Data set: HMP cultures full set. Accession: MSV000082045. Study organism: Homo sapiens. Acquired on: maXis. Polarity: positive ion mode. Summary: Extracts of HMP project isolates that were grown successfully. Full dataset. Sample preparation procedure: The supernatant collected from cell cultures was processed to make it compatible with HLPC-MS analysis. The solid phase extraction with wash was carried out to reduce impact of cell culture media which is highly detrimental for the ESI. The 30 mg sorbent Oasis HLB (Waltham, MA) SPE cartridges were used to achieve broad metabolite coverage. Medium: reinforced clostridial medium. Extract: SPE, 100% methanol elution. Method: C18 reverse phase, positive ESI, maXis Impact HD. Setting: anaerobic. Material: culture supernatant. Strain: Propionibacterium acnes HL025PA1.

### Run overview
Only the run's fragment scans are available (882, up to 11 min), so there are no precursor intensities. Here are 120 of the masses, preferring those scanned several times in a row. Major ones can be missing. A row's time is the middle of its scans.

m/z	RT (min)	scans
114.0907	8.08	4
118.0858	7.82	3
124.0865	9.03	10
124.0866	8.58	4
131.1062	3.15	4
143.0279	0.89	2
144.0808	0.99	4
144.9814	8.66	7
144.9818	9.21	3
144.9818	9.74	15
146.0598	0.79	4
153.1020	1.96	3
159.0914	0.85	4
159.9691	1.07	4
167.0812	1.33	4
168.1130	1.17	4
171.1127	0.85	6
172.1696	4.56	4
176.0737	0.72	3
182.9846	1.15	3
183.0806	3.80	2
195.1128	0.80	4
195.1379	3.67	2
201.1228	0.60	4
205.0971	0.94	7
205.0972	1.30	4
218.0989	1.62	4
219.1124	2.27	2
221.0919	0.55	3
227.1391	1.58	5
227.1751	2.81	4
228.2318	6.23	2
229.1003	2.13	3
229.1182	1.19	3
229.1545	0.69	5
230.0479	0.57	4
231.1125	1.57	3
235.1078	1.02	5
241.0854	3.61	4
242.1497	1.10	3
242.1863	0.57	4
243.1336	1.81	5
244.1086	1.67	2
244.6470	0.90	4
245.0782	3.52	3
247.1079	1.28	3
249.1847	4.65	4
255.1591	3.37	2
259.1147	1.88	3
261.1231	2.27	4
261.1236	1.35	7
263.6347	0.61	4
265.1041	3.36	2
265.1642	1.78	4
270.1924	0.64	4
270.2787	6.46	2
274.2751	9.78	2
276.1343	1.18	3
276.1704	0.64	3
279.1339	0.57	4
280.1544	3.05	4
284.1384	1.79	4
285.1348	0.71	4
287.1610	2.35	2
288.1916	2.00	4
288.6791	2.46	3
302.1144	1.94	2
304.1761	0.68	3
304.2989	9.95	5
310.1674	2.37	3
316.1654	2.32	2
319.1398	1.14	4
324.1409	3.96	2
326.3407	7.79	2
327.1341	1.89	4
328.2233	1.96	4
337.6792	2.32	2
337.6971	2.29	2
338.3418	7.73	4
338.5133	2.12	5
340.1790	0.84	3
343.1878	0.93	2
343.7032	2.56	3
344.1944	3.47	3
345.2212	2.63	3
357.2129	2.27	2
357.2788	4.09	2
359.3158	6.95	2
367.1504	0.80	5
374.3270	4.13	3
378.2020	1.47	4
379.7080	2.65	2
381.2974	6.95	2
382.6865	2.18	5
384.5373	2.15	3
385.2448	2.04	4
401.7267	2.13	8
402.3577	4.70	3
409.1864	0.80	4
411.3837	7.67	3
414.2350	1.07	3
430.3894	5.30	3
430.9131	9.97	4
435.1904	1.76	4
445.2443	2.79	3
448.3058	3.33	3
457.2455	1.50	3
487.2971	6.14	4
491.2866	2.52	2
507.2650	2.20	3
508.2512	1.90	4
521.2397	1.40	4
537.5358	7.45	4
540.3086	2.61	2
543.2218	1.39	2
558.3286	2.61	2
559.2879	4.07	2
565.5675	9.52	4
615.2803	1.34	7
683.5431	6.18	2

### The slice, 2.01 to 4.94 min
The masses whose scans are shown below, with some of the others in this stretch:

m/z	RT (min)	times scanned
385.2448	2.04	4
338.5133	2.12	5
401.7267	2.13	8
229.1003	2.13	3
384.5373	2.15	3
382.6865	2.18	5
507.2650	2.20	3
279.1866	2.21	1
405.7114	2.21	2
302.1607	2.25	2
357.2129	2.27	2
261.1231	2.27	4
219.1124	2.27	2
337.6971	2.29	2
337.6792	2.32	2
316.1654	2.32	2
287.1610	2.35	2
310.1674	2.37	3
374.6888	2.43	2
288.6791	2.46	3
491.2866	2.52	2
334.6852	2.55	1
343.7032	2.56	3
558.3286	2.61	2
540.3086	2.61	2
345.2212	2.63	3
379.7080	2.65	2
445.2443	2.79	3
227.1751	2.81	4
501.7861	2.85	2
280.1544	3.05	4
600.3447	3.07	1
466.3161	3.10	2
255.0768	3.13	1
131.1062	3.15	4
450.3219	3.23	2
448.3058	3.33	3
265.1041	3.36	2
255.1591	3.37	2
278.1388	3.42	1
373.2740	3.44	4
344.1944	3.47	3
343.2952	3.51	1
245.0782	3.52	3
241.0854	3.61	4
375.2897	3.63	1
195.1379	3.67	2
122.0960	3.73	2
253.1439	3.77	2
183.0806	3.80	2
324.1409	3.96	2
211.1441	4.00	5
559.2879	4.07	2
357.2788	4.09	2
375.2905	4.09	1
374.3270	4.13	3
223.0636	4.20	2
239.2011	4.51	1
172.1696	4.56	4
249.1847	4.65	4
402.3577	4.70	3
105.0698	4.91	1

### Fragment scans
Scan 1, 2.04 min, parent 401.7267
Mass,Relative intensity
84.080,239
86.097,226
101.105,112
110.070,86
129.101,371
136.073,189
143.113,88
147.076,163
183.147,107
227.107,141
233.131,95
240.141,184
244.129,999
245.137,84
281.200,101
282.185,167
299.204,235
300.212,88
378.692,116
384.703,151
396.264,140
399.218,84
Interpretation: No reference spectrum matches. No confident formula. Low-mass fragments fit 86.097 C5H12N+, 84.080 C5H10N+. Often a marker: 86.097 (leucine or isoleucine immonium), 84.080 (lysine or pipecolate immonium); isomers are possible.

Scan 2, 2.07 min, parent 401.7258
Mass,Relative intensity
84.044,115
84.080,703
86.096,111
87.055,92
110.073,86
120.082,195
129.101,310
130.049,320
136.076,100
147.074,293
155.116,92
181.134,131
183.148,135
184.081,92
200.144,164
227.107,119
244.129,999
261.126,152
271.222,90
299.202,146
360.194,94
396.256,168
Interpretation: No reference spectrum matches. No confident formula. Low-mass fragments fit 130.049 C5H8NO3+, 87.055 C3H7N2O+, 86.096 C5H12N+, 84.080 C5H10N+, 84.044 C4H6NO+. Often a marker: 84.080 (lysine or pipecolate immonium); isomers are possible.

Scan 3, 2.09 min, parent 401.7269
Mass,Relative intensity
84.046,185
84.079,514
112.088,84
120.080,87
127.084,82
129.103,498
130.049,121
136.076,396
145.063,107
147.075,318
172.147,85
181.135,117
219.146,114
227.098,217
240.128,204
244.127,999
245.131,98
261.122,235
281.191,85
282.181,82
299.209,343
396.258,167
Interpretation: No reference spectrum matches. No confident formula. Low-mass fragments fit 129.103 C6H13N2O+, 84.079 C5H10N+. Often a marker: 84.079 (lysine or pipecolate immonium); isomers are possible.

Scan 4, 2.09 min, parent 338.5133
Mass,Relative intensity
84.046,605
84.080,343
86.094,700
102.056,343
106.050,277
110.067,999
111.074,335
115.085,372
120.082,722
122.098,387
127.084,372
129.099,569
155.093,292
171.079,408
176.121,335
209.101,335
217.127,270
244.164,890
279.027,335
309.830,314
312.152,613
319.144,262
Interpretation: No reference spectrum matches. No confident formula. Low-mass fragments fit 120.082 C8H10N+, 115.085 C5H11N2O+, 106.050 C3H8NO3+, 84.080 C5H10N+. Often a marker: 120.082 (phenylalanine immonium), 84.080 (lysine or pipecolate immonium); isomers are possible.

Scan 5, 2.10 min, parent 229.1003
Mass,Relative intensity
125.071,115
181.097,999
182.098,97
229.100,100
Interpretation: Tentatively cyclo(methionylpropyl), CSCCC1NC(=O)C2CCCN2C1=O or a related isomer (C10H16N2O2S, [M+H]+).
Peaks: 229.100 C10H17N2O2S+ precursor; 181.097 C9H13N2O2+ loss of CH4S; 125.071 C6H9N2O+ loss of C4H8OS

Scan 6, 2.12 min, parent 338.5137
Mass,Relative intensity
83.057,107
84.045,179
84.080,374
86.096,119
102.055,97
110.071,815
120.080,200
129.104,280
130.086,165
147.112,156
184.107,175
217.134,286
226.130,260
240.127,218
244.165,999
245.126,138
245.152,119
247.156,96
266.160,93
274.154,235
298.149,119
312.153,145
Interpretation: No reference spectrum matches. No confident formula. Low-mass fragments fit 102.055 C4H8NO2+, 86.096 C5H12N+, 84.080 C5H10N+, 84.045 C4H6NO+. Often a marker: 84.080 (lysine or pipecolate immonium), 84.045 (glutamate or glutamine fragment); isomers are possible.

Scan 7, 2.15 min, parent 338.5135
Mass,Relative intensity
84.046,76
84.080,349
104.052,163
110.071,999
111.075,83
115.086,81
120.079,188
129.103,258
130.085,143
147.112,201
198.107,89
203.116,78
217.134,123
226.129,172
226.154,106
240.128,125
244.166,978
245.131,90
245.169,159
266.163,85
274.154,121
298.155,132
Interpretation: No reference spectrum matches. No confident formula. Low-mass fragments fit 129.103 C6H13N2O+, 115.086 C5H11N2O+, 84.080 C5H10N+. Often a marker: 84.080 (lysine or pipecolate immonium); isomers are possible.

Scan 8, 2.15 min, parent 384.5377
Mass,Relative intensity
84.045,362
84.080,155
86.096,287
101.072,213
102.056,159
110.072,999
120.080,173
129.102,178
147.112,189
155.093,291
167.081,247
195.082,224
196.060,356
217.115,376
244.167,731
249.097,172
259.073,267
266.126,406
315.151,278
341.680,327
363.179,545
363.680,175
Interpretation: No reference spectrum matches. No confident formula. Low-mass fragments fit 147.112 C6H15N2O2+, 120.080 C8H10N+, 102.056 C4H8NO2+, 86.096 C5H12N+, 84.080 C5H10N+, 84.045 C4H6NO+. Often a marker: 120.080 (phenylalanine immonium), 86.096 (leucine or isoleucine immonium), 84.080 (lysine or pipecolate immonium); isomers are possible.

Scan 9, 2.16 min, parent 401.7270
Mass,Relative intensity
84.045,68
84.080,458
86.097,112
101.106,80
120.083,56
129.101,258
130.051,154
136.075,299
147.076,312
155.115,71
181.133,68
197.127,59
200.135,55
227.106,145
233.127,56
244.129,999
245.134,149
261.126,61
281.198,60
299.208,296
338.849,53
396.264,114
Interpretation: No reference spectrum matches. No confident formula. Low-mass fragments fit 86.097 C5H12N+, 84.080 C5H10N+, 84.045 C4H6NO+. Often a marker: 84.080 (lysine or pipecolate immonium); isomers are possible.

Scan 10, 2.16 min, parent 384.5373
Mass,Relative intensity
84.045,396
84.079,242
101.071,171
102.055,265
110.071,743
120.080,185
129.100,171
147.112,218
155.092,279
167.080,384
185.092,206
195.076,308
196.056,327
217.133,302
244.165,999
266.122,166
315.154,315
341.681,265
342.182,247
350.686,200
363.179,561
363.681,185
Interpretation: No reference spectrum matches. No confident formula. Low-mass fragments fit 102.055 C4H8NO2+, 101.071 C4H9N2O+, 84.079 C5H10N+, 84.045 C4H6NO+. Often a marker: 84.079 (lysine or pipecolate immonium), 84.045 (glutamate or glutamine fragment); isomers are possible.

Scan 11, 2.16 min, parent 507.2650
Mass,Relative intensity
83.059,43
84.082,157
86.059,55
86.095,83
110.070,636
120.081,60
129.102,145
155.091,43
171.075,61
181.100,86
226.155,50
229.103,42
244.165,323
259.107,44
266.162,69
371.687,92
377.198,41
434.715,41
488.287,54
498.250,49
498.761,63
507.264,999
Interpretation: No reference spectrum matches. No confident formula. Low-mass fragments fit 120.081 C8H10N+, 86.095 C5H12N+, 86.059 C4H8NO+, 84.082 C5H10N+. Often a marker: 84.082 (lysine or pipecolate immonium); isomers are possible.

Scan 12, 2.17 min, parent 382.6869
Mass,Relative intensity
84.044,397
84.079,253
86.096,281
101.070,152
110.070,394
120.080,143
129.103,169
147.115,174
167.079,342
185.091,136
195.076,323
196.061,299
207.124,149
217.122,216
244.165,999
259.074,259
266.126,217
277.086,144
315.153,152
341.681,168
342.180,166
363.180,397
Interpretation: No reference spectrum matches. No confident formula. Low-mass fragments fit 129.103 C6H13N2O+, 101.070 C4H9N2O+, 86.096 C5H12N+, 84.044 C4H6NO+. Often a marker: 86.096 (leucine or isoleucine immonium), 84.044 (glutamate or glutamine fragment); isomers are possible.

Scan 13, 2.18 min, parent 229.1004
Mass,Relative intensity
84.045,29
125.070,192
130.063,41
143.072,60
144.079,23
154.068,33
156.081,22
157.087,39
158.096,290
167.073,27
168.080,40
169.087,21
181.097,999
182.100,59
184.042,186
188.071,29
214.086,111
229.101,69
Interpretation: Tentatively cyclo(methionylpropyl), CSCCC1NC(=O)C2CCCN2C1=O or a related isomer (C10H16N2O2S, [M+H]+). Class: Carboxylic acids and derivatives.
Peaks: 229.101 C10H17N2O2S+ precursor; 184.042 C8H10NO2S+ loss of C2H7N; 181.097 C9H13N2O2+ loss of CH4S; 125.070 C6H9N2O+ loss of C4H8OS

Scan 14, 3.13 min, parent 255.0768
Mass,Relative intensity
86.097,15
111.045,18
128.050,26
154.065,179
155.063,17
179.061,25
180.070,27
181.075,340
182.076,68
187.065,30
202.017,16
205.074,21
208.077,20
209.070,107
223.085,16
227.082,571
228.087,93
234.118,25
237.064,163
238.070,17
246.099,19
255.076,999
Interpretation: Likely formula C14H10N2O3 ([M+H]+, ion C14H11N2O3+).
Peaks: 255.076 C14H11N2O3+ precursor; 237.064 C14H9N2O2+ loss of H2O; 227.082 C13H11N2O2+ loss of CO; 209.070 C13H9N2O+ loss of CH2O2; 181.075 C12H9N2+ loss of C2H2O3; 179.061 C12H7N2+ loss of C2H4O3; 154.065 C11H8N+ loss of C3H3NO3; 128.050 C9H6N+ loss of C5H5NO3
Ranked candidates for C14H10N2O3 [M+H]+: 15% 9H-Pyrido(3,4-b)indole-3-carboxylic acid, 1-acetyl-, CC(=O)c1nc(C(=O)O)cc2c1[nH]c1ccccc12; 10% O=C(O)c1cc2c([nH]c3ccccc32)c(C=CO)n1 (in silico); 75% other

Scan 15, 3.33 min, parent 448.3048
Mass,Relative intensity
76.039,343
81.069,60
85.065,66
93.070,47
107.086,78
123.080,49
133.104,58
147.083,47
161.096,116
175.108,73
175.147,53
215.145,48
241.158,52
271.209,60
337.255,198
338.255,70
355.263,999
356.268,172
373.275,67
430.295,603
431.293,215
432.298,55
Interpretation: Likely formula C26H41NO5 ([M+H]+, ion C26H42NO5+).
Peaks: 430.295 C26H40NO4+ loss of H2O; 373.275 C24H37O3+ loss of C2H5NO2; 355.263 C24H35O2+ loss of C2H7NO3; 241.158 C17H21O+; 175.147 C13H19+; 161.096 C11H13O+; 123.080 C8H11O+; 107.086 C8H11+; 93.070 C7H9+; 85.065 C5H9O+; 81.069 C6H9+; 76.039 C2H6NO2+
Ranked candidates for C26H41NO5 [M+H]+: 13% 7-oxo-glycolithocholate, CC(CCC(=O)NCC(=O)O)C1CCC2C3C(=O)CC4CC(O)CCC4(C)C3CCC12C; 4% CC(CCC(=O)NCC(=O)O)C1CCC2C3CC(=O)C4CC(O)CCC4(C)C3CCC12C (in silico); 83% other

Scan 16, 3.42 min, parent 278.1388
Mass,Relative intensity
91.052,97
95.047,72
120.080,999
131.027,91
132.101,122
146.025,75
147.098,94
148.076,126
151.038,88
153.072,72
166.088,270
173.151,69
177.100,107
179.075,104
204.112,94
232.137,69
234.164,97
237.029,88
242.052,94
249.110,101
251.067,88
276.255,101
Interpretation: Likely formula C15H19NO4 ([M+H]+, ion C15H20NO4+). Class: Carboxylic acids and derivatives.
Peaks: 249.110 C14H17O4+ loss of CH3N; 151.038 C8H7O3+ loss of C7H13NO; 148.076 C9H10NO+ loss of C6H10O3; 132.101 C6H14NO2+ loss of C9H6O2; 120.080 C8H10N+ loss of C7H10O4

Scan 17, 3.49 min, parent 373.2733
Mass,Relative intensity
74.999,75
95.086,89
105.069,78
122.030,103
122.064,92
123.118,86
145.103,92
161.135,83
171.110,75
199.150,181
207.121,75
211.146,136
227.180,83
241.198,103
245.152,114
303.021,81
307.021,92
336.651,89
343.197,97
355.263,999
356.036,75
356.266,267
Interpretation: Ion formula C24H37O3+; adduct and structure open.
Peaks: 355.263 C24H35O2+ loss of H2O; 245.152 C16H21O2+ loss of C8H16O; 227.180 C17H23+ loss of C7H14O3; 211.146 C16H19+ loss of C8H18O3; 105.069 C8H9+; 95.086 C7H11+

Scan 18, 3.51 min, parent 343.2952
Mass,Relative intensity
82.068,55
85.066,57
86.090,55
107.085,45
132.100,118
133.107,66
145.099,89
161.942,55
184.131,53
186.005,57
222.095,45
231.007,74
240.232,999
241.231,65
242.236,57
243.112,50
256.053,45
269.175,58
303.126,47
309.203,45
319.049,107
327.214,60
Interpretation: Ion formula C19H39N2O3+; adduct and structure open. Class: Carboxylic acids and derivatives.
Peaks: 240.232 C15H30NO+ loss of C4H9NO2; 107.085 C8H11+; 85.066 C5H9O+

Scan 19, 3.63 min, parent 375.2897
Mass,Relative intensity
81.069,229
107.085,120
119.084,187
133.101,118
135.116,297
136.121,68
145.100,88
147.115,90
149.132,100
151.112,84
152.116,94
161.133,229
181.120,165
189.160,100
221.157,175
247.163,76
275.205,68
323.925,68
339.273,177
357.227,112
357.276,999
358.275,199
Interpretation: Ion formula C24H39O3+; adduct and structure open. Class: Steroids and steroid derivatives.
Peaks: 357.276 C24H37O2+ loss of H2O; 161.133 C12H17+; 151.112 C10H15O+; 149.132 C11H17+; 145.100 C11H13+; 135.116 C10H15+; 133.101 C10H13+; 107.085 C8H11+; 81.069 C6H9+

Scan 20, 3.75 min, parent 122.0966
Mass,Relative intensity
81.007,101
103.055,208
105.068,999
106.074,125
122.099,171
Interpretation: Ion formula C8H12N+; adduct and structure open. Class: Benzene and substituted derivatives.
Peaks: 105.068 C8H9+ loss of NH3

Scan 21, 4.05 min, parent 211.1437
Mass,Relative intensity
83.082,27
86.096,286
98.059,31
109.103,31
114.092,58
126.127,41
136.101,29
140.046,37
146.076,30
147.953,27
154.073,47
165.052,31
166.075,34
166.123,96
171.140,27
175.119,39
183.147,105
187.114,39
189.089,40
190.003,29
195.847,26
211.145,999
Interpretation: Ion formula C11H19N2O2+; adduct and structure open. Class: Carboxylic acids and derivatives.
Peaks: 211.145 C11H19N2O2+ precursor; 183.147 C10H19N2O+ loss of CO; 166.123 C10H16NO+ loss of CH3NO; 154.073 C7H10N2O2+•; 126.127 C8H16N+ loss of C3H3NO2; 114.092 C6H12NO+ loss of C5H7NO; 98.059 C5H8NO+ loss of C6H11NO; 86.096 C5H12N+ loss of C6H7NO2

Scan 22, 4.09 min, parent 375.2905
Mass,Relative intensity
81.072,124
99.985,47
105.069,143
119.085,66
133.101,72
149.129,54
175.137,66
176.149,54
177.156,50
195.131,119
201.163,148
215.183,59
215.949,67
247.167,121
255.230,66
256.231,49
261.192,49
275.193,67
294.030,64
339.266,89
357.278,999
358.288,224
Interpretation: Ion formula C24H39O3+; adduct and structure open.
Peaks: 358.288 C24H38O2+•; 357.278 C24H37O2+ loss of H2O; 339.266 C24H35O+ loss of 2 H2O; 255.230 C16H31O2+ loss of C8H8O; 247.167 C16H23O2+ loss of C8H16O; 201.163 C15H21+ loss of C9H18O3; 133.101 C10H13+; 119.085 C9H11+; 105.069 C8H9+

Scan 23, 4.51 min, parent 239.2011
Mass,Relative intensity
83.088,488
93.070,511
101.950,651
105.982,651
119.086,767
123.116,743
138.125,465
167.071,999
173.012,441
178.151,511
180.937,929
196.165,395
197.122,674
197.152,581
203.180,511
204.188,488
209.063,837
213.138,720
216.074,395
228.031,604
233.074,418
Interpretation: Ion formula probably C15H27O2+. Much of the strong signal is not assigned to this ion.

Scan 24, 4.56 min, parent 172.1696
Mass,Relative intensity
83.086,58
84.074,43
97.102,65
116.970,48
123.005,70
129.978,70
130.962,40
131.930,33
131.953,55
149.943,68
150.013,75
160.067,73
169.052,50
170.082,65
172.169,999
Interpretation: Ion formula probably C10H22NO+.

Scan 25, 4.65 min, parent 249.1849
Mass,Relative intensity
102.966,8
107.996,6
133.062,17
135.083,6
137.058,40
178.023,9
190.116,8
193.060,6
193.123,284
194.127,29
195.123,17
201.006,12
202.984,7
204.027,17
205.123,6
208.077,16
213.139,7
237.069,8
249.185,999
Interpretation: Likely formula C16H24O2 ([M+H]+, ion C16H25O2+). This scan alone may not settle the call.
Peaks: 249.185 C16H25O2+ precursor; 193.123 C12H17O2+ loss of C4H8; 137.058 C8H9O2+ loss of C8H16

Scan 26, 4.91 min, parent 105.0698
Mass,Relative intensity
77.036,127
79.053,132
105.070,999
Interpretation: Ion formula C8H9+; adduct and structure open.
Peaks: 105.070 C8H9+ precursor; 79.053 C6H7+ loss of C2H2
Ranked candidates for C8H10O [M+H-H2O]+: 14% 1-Phenylethanol, CC(O)c1ccccc1; 6% 3-methylbenzyl alcohol, Cc1cccc(CO)c1; 4% 4-Methylbenzyl alcohol, Cc1ccc(CO)cc1; 76% other

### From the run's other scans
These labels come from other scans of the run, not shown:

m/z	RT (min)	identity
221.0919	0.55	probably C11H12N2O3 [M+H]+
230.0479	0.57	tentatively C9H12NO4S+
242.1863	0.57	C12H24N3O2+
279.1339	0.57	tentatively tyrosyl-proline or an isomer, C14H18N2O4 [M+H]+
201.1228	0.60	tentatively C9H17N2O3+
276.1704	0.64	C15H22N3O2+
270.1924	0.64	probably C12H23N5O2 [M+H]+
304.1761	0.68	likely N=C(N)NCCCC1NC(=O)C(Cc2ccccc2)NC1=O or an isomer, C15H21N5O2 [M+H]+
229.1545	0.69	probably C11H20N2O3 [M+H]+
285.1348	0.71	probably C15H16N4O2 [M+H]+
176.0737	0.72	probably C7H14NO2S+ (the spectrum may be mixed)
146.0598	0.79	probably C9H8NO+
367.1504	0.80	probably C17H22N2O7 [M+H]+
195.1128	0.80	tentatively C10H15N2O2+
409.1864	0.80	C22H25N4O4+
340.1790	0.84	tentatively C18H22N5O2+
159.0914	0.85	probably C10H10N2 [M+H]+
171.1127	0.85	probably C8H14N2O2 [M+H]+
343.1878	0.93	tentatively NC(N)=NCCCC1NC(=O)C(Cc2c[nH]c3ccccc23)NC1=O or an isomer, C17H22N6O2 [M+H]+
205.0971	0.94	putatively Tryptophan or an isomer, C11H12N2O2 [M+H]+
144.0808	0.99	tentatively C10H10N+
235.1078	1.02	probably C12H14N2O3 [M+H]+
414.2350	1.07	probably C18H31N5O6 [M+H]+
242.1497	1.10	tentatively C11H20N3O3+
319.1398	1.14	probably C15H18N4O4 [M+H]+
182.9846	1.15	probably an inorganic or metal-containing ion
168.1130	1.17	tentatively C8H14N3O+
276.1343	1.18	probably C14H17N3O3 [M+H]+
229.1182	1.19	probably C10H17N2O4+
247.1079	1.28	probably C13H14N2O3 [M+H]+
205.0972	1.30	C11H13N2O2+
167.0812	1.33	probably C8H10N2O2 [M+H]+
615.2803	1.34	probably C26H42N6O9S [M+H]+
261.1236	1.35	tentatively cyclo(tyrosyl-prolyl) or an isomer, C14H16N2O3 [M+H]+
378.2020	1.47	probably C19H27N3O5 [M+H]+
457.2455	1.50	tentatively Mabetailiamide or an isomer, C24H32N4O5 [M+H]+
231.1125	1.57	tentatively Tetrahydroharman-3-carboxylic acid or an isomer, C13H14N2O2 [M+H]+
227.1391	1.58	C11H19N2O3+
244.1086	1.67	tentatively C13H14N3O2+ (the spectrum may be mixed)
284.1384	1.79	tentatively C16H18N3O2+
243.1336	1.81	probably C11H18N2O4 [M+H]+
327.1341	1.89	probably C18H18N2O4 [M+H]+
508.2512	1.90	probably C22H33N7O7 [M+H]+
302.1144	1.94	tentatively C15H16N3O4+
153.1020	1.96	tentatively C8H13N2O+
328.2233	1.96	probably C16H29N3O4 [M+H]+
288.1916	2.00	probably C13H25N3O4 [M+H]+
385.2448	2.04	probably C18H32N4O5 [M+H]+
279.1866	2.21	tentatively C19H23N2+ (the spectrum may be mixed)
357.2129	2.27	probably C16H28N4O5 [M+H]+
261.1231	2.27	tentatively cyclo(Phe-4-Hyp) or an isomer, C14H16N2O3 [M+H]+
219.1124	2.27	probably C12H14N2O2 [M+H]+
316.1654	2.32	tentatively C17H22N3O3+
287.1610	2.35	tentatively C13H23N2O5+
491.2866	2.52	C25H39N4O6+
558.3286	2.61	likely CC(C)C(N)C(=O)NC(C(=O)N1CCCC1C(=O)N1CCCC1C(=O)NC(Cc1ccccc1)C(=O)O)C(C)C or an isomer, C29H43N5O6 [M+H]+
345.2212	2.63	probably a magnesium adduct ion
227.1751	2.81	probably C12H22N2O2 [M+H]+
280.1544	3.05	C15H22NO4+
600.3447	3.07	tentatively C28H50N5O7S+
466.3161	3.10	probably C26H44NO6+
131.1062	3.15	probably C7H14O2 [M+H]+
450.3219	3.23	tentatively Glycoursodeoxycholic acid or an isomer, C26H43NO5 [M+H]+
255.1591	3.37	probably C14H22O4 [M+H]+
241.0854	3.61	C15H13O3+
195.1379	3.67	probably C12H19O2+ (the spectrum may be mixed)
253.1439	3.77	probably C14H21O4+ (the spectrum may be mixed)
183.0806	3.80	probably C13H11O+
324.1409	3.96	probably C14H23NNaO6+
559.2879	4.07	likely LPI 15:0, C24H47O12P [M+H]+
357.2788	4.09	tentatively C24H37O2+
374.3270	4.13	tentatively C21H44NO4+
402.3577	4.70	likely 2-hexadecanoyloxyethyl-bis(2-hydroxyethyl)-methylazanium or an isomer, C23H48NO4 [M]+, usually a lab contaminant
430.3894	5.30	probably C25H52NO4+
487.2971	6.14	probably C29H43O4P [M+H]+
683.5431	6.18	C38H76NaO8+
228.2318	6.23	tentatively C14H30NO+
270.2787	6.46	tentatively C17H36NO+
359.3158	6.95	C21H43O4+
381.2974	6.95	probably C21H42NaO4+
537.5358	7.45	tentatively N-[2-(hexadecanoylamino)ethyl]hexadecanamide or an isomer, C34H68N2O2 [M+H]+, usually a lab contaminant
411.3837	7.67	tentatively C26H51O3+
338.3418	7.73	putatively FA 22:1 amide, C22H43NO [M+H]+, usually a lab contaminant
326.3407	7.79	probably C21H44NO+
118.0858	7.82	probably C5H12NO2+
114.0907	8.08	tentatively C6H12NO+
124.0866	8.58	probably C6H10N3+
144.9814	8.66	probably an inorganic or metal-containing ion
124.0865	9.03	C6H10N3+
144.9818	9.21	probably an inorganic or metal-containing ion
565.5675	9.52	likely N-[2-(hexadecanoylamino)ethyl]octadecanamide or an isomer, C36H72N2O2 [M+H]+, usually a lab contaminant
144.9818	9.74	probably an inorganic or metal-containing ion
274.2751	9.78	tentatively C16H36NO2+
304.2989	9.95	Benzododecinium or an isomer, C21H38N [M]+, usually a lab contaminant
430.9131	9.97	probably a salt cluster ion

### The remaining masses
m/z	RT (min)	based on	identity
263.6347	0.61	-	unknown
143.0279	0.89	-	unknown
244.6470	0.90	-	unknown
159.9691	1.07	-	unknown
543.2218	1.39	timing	probably [2M+Na]+ of the molecule that gives 261.1236 (tentatively cyclo(tyrosyl-prolyl) or an isomer)
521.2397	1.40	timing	probably [2M+H]+ of the molecule that gives 261.1236 (tentatively cyclo(tyrosyl-prolyl) or an isomer)
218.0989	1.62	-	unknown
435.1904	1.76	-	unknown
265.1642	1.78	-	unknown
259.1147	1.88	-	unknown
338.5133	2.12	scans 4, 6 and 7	unknown
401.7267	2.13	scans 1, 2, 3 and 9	unknown
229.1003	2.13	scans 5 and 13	tentatively cyclo(methionylpropyl) or an isomer, C10H16N2O2S [M+H]+
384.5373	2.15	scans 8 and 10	unknown
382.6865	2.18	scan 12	unknown
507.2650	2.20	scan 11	unknown
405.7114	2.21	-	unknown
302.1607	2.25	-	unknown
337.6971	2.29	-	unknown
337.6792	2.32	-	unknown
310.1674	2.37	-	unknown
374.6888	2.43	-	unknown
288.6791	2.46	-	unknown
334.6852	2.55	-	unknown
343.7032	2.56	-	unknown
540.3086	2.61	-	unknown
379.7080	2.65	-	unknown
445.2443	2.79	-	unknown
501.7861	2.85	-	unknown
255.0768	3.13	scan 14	probably C14H10N2O3 [M+H]+
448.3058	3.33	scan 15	probably C26H41NO5 [M+H]+
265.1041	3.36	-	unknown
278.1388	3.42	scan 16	probably C15H19NO4 [M+H]+
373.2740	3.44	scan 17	C24H37O3+
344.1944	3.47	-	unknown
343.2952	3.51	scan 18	C19H39N2O3+
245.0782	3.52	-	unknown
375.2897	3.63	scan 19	C24H39O3+
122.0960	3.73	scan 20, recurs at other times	C8H12N+ (perhaps background, or a peak's tail)
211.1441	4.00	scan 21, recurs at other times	C11H19N2O2+ (perhaps background, or a peak's tail)
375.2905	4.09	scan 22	C24H39O3+
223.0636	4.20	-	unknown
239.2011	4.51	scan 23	tentatively C15H27O2+ (the spectrum may be mixed)
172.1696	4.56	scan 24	tentatively C10H22NO+
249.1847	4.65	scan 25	probably C16H24O2 [M+H]+
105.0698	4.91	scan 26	C8H9+

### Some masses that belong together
- At 1.35 min, 3 masses probably come from one molecule, tentatively cyclo(tyrosyl-prolyl) or an isomer (C14H16N2O3): 261.1236 [M+H]+, 521.2397 [2M+H]+ and 543.2218 [2M+Na]+.